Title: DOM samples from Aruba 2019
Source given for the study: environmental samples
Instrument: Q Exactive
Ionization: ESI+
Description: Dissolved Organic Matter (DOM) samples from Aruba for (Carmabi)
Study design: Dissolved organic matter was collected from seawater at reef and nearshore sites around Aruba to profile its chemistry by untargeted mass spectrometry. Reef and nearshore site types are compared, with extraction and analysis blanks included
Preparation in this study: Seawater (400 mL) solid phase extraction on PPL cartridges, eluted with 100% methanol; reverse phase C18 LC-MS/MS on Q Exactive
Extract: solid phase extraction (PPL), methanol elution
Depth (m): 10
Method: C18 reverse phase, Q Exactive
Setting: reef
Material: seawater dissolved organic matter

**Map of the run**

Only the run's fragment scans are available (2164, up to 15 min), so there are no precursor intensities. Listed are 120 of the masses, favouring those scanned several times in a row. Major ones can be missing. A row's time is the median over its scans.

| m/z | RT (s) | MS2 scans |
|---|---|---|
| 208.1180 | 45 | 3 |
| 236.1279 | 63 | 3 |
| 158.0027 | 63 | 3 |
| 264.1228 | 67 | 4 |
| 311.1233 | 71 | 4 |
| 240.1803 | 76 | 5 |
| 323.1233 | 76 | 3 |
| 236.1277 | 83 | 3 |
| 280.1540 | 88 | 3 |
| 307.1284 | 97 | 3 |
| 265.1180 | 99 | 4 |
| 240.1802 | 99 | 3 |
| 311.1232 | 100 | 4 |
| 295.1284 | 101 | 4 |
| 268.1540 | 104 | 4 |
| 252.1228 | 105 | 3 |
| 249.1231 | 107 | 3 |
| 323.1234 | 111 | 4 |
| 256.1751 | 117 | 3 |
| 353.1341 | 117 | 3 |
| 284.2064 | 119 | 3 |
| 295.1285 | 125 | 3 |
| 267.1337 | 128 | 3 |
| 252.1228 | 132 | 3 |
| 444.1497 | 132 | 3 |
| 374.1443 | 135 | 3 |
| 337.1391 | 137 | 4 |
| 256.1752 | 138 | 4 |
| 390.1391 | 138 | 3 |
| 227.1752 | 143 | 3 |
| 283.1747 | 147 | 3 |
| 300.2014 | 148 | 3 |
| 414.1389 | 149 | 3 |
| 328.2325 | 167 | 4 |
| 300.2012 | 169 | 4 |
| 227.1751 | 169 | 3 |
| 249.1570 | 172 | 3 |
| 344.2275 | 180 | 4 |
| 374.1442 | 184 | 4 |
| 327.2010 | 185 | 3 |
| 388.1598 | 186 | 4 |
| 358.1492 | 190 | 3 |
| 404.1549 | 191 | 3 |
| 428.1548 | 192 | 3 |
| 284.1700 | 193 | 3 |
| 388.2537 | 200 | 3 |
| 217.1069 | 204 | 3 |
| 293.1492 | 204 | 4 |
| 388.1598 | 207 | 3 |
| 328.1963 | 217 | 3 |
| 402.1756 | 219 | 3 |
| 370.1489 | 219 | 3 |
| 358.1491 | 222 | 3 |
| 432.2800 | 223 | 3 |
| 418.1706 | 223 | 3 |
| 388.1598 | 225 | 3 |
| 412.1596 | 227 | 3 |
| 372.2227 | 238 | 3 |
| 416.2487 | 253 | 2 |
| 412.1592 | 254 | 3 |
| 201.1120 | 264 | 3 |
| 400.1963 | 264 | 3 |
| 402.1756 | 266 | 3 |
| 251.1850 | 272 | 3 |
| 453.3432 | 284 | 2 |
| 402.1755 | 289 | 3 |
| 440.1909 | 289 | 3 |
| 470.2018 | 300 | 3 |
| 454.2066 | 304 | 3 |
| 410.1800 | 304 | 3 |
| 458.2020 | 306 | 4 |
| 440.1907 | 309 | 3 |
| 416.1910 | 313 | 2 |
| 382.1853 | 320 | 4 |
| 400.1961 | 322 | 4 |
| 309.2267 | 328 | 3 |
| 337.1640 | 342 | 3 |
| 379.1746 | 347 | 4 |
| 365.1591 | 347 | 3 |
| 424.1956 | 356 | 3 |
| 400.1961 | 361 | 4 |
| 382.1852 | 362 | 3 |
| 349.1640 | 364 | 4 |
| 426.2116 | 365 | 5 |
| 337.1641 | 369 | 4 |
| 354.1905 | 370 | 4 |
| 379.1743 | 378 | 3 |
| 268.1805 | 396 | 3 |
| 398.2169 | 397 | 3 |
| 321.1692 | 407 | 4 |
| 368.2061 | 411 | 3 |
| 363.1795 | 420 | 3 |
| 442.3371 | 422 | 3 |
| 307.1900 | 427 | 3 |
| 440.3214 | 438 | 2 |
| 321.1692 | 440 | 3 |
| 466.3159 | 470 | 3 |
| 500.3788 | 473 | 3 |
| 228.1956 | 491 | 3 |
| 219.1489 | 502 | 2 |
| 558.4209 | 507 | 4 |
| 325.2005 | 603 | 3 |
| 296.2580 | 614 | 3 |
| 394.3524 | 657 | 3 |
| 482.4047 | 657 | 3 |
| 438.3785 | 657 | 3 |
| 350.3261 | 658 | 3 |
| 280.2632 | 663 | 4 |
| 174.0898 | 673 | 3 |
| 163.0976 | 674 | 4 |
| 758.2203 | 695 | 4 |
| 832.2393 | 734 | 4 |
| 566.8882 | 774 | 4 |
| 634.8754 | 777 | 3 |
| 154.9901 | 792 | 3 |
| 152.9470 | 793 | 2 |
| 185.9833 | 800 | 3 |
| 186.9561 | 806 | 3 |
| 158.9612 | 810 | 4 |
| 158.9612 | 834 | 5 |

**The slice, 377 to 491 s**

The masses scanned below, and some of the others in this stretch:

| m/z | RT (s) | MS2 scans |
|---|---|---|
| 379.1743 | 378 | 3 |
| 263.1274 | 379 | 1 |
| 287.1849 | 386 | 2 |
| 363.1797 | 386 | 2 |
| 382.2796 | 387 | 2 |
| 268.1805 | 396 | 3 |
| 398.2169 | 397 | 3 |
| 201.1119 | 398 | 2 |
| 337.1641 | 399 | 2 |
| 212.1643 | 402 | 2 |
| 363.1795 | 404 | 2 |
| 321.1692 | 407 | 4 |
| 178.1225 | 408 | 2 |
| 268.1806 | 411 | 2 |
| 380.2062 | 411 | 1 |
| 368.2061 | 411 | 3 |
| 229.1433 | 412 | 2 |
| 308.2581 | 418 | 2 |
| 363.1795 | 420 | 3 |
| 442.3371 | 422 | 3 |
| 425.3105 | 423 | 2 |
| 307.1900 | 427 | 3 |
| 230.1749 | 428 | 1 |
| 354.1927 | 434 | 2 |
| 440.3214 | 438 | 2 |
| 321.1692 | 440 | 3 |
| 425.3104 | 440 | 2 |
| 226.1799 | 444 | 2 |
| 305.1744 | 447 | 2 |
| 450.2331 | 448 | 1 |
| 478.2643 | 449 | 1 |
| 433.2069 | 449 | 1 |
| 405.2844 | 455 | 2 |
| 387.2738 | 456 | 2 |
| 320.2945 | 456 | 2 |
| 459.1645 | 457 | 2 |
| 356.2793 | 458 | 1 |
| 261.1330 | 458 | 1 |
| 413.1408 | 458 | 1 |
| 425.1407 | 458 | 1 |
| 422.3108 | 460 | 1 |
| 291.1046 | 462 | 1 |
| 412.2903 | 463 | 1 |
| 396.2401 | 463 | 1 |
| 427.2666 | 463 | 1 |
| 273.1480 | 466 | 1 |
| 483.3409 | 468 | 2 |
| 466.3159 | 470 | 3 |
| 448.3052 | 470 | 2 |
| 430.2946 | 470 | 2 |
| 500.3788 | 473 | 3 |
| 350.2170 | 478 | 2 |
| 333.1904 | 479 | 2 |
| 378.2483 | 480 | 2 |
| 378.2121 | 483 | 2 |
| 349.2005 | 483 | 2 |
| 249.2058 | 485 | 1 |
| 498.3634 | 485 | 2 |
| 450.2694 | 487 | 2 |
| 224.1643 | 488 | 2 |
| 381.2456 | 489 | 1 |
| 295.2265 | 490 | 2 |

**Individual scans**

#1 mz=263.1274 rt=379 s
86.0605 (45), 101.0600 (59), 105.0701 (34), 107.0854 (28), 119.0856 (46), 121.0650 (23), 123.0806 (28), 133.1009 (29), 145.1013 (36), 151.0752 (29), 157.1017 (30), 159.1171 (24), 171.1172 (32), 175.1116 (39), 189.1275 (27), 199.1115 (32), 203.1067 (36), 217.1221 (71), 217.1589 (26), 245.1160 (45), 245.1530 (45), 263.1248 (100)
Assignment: Losses from the precursor: CH2O2 to 217.1221, C2H4O2 to 203.1067, CH2O2 + H2O to 199.1115, C2H2O3 to 189.1275. Low-mass fragments fit 145.1013 C11H13+, 119.0856 C9H11+, 105.0701 C8H9+, 101.0600 C5H9O2+, 86.0605 C4H8NO+.

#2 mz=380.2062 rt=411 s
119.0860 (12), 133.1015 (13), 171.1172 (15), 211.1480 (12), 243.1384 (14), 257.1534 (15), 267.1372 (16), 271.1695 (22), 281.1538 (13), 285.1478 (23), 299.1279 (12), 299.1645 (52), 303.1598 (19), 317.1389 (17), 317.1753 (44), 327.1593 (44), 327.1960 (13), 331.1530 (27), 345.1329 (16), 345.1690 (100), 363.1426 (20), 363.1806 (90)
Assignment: Losses from the precursor: NH3 to 363.1806, H2O + NH3 to 345.1690. Fragments: 363.1806 C20H27O6+, 327.1593 C20H23O4+, 317.1753 C19H25O4+, 299.1645 C19H23O3+. Ion C20H30NO6+, likely [M+NH4]+ of C20H26O6; structure open.

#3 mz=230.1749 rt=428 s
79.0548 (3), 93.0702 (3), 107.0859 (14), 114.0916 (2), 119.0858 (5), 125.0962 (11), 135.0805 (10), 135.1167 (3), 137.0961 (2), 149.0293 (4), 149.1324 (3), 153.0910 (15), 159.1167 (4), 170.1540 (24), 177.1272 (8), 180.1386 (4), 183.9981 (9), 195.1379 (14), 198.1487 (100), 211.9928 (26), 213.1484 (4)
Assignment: Losses from the precursor: CH4O to 198.1487, H2O + NH3 to 195.1379, C2H4O2 to 170.1540. Assigned ions: 198.1487 C11H20NO2+, 170.1540 C10H20NO+. Ion C12H24NO3+, likely [M+H]+ of C12H23NO3; structure open.

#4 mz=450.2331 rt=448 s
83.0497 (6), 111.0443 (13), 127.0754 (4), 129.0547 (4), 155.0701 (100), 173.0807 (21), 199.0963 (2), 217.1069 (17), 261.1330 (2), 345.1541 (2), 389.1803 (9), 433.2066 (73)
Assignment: Losses from the precursor: NH3 to 433.2066. Assigned ions: 433.2066 C20H33O10+, 217.1069 C10H17O5+, 173.0807 C8H13O4+, 155.0701 C8H11O3+. Likely 1,4,7,14,17,20-hexaoxacyclohexacosane-8,13,21,26-tetrone, O=C1CCCCC(=O)OCCOCCOC(=O)CCCCC(=O)OCCOCCO1 (C20H32O10, [M+NH4]+).
Candidates for C20H32O10 [M+NH4]+, with the chance of each: 1,4,7,14,17,20-hexaoxacyclohexacosane-8,13,21,26-tetrone, O=C1CCCCC(=O)OCCOCCOC(=O)CCCCC(=O)OCCOCCO1: 73%; other: 27%

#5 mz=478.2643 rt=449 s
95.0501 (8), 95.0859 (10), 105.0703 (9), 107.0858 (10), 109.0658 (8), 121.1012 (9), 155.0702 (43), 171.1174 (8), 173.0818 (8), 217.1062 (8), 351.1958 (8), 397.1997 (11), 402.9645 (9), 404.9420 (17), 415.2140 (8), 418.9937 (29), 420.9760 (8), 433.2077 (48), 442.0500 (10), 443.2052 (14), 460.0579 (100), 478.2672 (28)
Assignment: Losses from the precursor: C2H7N to 433.2077. Low-mass fragments fit 155.0702 C8H11O3+, 121.1012 C9H13+, 107.0858 C8H11+, 105.0703 C8H9+, 95.0859 C7H11+.

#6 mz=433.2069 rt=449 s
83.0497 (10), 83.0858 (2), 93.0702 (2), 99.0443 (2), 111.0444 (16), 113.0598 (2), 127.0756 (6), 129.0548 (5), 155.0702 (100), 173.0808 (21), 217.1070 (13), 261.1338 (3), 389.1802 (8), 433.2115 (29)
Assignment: Elutes with scan 4, and the two masses fit one molecule, C20H32O10, as [M+NH4]+ there and [M+H]+ here. Assigned ions: 217.1070 C10H17O5+, 173.0808 C8H13O4+, 155.0702 C8H11O3+, 111.0444 C6H7O2+. Tentatively 1,4,7,14,17,20-hexaoxacyclohexacosane-8,13,21,26-tetrone, O=C1CCCCC(=O)OCCOCCOC(=O)CCCCC(=O)OCCOCCO1 (C20H32O10, [M+H]+). Likely class: Carboxylic acids and derivatives.
Candidates for C20H32O10 [M+H]+, with the chance of each: 1,4,7,14,17,20-hexaoxacyclohexacosane-8,13,21,26-tetrone, O=C1CCCCC(=O)OCCOCCOC(=O)CCCCC(=O)OCCOCCO1: 65%; other: 35%

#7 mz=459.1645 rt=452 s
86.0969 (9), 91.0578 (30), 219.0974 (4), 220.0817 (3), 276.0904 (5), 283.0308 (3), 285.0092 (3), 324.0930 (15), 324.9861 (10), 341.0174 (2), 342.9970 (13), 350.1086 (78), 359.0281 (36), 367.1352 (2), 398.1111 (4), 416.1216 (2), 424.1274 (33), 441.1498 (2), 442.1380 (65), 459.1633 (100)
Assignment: Losses from the precursor: NH3 to 442.1380, H2O + NH3 to 424.1274. Low-mass fragments fit 86.0969 C5H12N+.

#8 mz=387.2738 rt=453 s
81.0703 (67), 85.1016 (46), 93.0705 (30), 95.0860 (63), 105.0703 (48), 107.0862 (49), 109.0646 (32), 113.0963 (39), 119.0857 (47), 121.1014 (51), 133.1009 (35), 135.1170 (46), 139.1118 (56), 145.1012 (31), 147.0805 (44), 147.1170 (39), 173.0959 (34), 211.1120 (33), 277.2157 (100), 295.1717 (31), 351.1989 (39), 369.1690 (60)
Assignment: Fragment formulas: 277.2157 C18H29O2+, 139.1118 C9H15O+, 95.0860 C7H11+, 81.0703 C6H9+. Best ion formula, uncertain: C21H39O6+.

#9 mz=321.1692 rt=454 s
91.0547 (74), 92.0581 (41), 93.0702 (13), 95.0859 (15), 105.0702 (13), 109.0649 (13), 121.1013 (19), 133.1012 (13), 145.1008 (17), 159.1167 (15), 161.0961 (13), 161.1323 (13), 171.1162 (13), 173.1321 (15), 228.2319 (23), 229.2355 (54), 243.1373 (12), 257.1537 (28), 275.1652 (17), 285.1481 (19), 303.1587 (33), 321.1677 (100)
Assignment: Losses from the precursor: H2O to 303.1587, 2 H2O to 285.1481, CH2O2 to 275.1652, CH2O2 + H2O to 257.1537. Fragment formulas: 303.1587 C18H23O4+, 285.1481 C18H21O3+, 257.1537 C17H21O2+, 91.0547 C7H7+. Ion C18H25O5+, likely [M+H]+ of C18H24O5; structure open.

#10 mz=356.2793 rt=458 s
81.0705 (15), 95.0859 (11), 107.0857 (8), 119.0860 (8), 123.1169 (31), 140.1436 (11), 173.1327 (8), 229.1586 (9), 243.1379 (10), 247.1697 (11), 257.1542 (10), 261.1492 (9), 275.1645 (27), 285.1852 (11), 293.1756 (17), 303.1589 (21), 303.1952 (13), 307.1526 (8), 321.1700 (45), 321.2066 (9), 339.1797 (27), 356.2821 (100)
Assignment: The ion is C20H38NO4+. A better scan would help confirm this.

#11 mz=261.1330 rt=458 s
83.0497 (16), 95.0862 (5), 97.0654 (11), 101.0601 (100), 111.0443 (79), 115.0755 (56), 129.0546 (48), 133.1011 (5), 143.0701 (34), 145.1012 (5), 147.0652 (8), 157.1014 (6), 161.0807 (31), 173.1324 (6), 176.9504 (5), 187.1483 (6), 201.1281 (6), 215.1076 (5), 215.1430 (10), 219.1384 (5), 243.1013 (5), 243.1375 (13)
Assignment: Losses from the precursor: C6H10O4 to 115.0755. Fragments: 161.0807 C7H13O4+, 143.0701 C7H11O3+, 129.0546 C6H9O3+, 115.0755 C6H11O2+, 111.0443 C6H7O2+, 101.0601 C5H9O2+. Ion C12H21O6+, likely [M+H]+ of C12H20O6; structure open.

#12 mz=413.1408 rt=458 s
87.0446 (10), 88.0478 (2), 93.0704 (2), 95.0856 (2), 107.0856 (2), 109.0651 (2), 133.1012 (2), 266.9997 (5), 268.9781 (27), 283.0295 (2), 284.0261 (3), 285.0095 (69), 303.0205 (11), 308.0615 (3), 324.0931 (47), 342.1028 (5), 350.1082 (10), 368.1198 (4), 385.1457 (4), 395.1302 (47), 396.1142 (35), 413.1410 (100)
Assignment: Losses from the precursor: NH3 to 396.1142, H2O to 395.1302. Low-mass fragments fit 87.0446 C4H7O2+.

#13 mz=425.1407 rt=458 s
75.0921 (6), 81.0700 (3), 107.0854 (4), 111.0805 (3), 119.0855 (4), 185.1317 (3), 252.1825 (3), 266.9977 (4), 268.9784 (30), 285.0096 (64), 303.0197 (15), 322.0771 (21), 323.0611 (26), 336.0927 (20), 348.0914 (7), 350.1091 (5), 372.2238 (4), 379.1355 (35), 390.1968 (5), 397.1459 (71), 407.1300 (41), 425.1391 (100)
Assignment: Losses from the precursor: CO to 397.1459, CH2O2 to 379.1355. Low-mass fragments fit 119.0855 C9H11+, 107.0854 C8H11+, 75.0921 C3H11N2+. Tentative formulas, best first: C15H25N2O12+, score 0.50.

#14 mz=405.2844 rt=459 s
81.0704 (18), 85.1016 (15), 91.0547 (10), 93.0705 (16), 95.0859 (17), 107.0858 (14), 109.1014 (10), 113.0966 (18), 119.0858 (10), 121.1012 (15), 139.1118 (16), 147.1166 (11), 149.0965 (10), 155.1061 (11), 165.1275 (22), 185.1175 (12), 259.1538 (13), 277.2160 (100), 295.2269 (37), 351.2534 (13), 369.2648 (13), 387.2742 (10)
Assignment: Losses from the precursor: H2O to 387.2742, 2 H2O to 369.2648, 3 H2O to 351.2534. Peaks explained: 295.2269 C18H31O3+, 277.2160 C18H29O2+, 165.1275 C11H17O+. A weak lead: MG 18:1;O3, C21H40O7, [M+H]+.

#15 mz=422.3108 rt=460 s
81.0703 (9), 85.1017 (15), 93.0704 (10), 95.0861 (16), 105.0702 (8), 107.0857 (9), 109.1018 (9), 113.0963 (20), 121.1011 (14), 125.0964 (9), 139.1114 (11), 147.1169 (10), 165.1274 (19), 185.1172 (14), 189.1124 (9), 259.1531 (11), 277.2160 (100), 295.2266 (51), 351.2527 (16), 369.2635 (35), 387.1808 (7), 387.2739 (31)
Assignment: Elutes with scan 14, and together they fit one molecule, C21H40O7, as [M+H]+ there and [M+NH4]+ here. Losses from the precursor: H2O + NH3 to 387.2739. Assigned ions: 387.2739 C21H39O6+, 369.2635 C21H37O5+, 295.2266 C18H31O3+, 277.2160 C18H29O2+, 165.1274 C11H17O+, 113.0963 C7H13O+. A weak lead: MG 18:1;O3, C21H40O7, [M+NH4]+.

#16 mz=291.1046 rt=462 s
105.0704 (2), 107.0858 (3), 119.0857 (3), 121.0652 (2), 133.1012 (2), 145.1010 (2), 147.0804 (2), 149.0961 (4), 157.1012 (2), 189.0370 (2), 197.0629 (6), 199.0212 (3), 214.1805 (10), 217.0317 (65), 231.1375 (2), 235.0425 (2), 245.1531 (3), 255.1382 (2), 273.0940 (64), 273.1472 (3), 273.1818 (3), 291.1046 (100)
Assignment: Losses from the precursor: H2O to 273.0940. Assigned product ions: 273.0940 C16H17O2S+, 217.0317 C12H9O2S+, 197.0629 C10H13O2S+. Best ion formula, uncertain: C16H19O3S+.

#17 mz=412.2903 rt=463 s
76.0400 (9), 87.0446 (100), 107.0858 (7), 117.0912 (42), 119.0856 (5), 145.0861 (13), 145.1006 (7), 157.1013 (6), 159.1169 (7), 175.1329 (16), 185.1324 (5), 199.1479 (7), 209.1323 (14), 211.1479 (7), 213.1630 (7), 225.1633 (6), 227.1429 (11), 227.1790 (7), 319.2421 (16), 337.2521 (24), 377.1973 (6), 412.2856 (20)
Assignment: Ion C19H42NO8+, likely [M+NH4]+ of C19H38O8; structure open. A better scan would help confirm this.
Candidates for C19H38O8 [M+NH4]+, with the chance of each: CC(O)COC(C)COC(C)COC(C)COC(C)COC(C)COC=O (in silico): 13%; CC(COC(C)COC(C)COC(C)COC(C)COC(C)CO)OC=O (in silico): 5%; other: 82%

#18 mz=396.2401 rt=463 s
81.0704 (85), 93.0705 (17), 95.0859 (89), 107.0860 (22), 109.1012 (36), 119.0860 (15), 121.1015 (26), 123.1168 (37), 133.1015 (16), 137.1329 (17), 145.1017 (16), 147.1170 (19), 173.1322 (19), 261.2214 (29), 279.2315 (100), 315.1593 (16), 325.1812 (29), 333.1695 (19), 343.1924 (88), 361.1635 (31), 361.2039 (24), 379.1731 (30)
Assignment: Losses from the precursor: H2O + NH3 to 361.2039. Ion C18H38NO6S+, likely [M+NH4]+ of C18H34O6S; structure open.
Candidates for C18H34O6S [M+NH4]+, with the chance of each: O=C(O)CCCCCCCC1OC1CCCCCCCCS(=O)(=O)O (in silico): 6%; 9-(3-heptyloxiran-2-yl)-9-sulfononanoic acid, CCCCCCCC1OC1C(CCCCCCCC(=O)O)S(=O)(=O)O: 5%; 8-(3-octyloxiran-2-yl)-8-sulfooctanoic acid, CCCCCCCCC1OC1C(CCCCCCC(=O)O)S(=O)(=O)O: 3%; other: 86%

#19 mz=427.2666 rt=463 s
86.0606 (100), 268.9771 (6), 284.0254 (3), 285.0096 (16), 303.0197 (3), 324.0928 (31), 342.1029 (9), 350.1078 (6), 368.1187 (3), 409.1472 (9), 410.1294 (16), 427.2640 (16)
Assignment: The ion is C21H40NaO7+. Another ion of the same compound would help confirm this. Some main peaks are unassigned, so the spectrum may be mixed.

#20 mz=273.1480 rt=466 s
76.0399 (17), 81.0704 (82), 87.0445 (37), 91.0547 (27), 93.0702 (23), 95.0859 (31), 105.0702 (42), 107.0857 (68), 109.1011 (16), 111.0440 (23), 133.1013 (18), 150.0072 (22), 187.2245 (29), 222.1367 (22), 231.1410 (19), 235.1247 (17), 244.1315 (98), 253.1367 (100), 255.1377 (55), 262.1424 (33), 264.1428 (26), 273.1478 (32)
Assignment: Losses from the precursor: H2O to 255.1377. Peaks explained: 255.1377 C17H19O2+, 107.0857 C8H11+, 81.0704 C6H9+. Best ion formula, uncertain: C17H21O3+.

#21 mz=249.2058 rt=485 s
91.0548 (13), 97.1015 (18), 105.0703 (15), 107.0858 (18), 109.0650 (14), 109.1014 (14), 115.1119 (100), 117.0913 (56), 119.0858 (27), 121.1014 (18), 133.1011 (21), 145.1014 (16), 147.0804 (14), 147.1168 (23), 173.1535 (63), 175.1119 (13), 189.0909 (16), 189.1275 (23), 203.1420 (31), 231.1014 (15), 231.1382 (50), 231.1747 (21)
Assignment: Peaks explained: 173.1535 C10H21O2+, 147.1168 C11H15+, 133.1011 C10H13+, 119.0858 C9H11+, 117.0913 C6H13O2+, 115.1119 C7H15O+. Ion C13H29O4+, likely [M+H]+ of C13H28O4; structure open. Likely class: Organooxygen compounds.

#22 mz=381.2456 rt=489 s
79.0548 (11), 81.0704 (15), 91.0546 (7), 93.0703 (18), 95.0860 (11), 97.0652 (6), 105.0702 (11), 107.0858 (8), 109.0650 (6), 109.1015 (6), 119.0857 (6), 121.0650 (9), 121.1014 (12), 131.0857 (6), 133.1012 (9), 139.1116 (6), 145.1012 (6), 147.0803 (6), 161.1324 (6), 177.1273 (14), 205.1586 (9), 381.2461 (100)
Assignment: Fragments: 177.1273 C12H17O+, 121.1014 C9H13+, 105.0702 C8H9+, 93.0703 C7H9+, 81.0704 C6H9+, 79.0548 C6H7+. The ion is best explained as C22H37O3S+.

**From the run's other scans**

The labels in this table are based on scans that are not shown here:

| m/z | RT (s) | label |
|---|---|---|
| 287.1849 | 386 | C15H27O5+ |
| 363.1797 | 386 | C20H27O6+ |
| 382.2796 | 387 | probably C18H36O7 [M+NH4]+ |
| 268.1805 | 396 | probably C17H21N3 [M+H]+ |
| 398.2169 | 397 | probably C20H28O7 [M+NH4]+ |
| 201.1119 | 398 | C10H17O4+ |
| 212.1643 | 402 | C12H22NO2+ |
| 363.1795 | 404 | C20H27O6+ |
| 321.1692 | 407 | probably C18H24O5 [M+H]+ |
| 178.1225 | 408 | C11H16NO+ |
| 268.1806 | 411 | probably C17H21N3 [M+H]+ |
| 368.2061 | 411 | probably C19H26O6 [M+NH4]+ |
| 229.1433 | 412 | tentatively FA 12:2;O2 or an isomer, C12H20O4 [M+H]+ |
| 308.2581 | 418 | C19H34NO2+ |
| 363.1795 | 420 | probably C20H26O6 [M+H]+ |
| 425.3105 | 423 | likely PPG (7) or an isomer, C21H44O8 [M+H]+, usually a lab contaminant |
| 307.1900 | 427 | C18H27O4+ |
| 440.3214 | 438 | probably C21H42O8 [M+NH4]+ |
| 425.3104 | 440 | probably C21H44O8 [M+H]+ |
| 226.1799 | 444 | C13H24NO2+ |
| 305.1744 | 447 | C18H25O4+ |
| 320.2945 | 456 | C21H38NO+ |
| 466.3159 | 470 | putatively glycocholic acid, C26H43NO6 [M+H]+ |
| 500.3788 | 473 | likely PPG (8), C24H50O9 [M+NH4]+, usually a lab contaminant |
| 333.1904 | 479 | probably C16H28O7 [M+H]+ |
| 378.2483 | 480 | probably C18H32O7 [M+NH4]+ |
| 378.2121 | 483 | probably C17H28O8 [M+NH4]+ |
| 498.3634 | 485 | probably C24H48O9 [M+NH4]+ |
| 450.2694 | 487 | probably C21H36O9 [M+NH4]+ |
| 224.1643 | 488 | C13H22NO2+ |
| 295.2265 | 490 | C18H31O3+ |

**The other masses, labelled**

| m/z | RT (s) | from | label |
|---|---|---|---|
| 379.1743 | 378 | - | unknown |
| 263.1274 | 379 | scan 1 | unknown |
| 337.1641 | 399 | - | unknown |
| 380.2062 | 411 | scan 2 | probably C20H26O6 [M+NH4]+ |
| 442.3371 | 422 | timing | probably [M+NH4]+ of the molecule that gives 425.3105 (likely PPG (7) or an isomer), usually a lab contaminant |
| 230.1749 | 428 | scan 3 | probably C12H23NO3 [M+H]+ |
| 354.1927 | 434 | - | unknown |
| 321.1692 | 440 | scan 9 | probably C18H24O5 [M+H]+ |
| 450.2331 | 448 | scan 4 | likely 1,4,7,14,17,20-hexaoxacyclohexacosane-8,13,21,26-tetrone, C20H32O10 [M+NH4]+, usually a lab contaminant |
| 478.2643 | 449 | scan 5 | unknown |
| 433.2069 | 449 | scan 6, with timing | probably [M+H]+ of the molecule that gives 450.2331 (C20H32O10), usually a lab contaminant |
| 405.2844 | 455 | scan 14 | tentatively MG 18:1;O3, C21H40O7 [M+H]+ |
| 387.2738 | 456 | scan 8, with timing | probably [M+H-H2O]+ of the molecule that gives 405.2844 (tentatively MG 18:1;O3) |
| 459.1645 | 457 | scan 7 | unknown |
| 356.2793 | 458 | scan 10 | probably C20H38NO4+ |
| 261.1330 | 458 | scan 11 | probably C12H20O6 [M+H]+ |
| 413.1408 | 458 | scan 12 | unknown |
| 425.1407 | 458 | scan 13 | unknown |
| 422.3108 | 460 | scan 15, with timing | probably [M+NH4]+ of the molecule that gives 405.2844 (tentatively MG 18:1;O3) |
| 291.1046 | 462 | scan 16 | tentatively C16H19O3S+ |
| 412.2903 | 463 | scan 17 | probably C19H38O8 [M+NH4]+ |
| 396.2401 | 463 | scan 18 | probably C18H34O6S [M+NH4]+ |
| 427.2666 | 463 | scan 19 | probably C21H40NaO7+ (the spectrum may be mixed) |
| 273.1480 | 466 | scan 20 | tentatively C17H21O3+ |
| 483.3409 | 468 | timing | probably [M+NH4]+ of the molecule that gives 466.3159 (putatively glycocholic acid) |
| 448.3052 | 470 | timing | probably [M+H-H2O]+ of the molecule that gives 466.3159 (putatively glycocholic acid) |
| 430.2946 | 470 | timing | probably [M+H-2H2O]+ of the molecule that gives 466.3159 (putatively glycocholic acid) |
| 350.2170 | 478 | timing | probably [M+NH4]+ of the molecule that gives 333.1904 (C16H28O7) |
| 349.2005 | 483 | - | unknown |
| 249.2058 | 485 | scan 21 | probably C13H28O4 [M+H]+ |
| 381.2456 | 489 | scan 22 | C22H37O3S+ |

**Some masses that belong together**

- At 423 s, 2 masses probably come from one molecule, likely PPG (7) or an isomer (C21H44O8), usually a lab contaminant: 425.3105 [M+H]+ and 442.3371 [M+NH4]+.
- At 448 s, 2 masses probably come from one molecule, likely 1,4,7,14,17,20-hexaoxacyclohexacosane-8,13,21,26-tetrone (C20H32O10), usually a lab contaminant: 450.2331 [M+NH4]+ and 433.2069 [M+H]+.
- At 455 s, 3 masses probably come from one molecule, tentatively MG 18:1;O3 (C21H40O7): 405.2844 [M+H]+, 422.3108 [M+NH4]+ and 387.2738 [M+H-H2O]+.
- At 470 s, 4 masses probably come from one molecule, putatively glycocholic acid (C26H43NO6): 466.3159 [M+H]+, 483.3409 [M+NH4]+, 448.3052 [M+H-H2O]+ and 430.2946 [M+H-2H2O]+.
- At 479 s, 2 masses probably come from one molecule, C16H28O7: 333.1904 [M+H]+ and 350.2170 [M+NH4]+.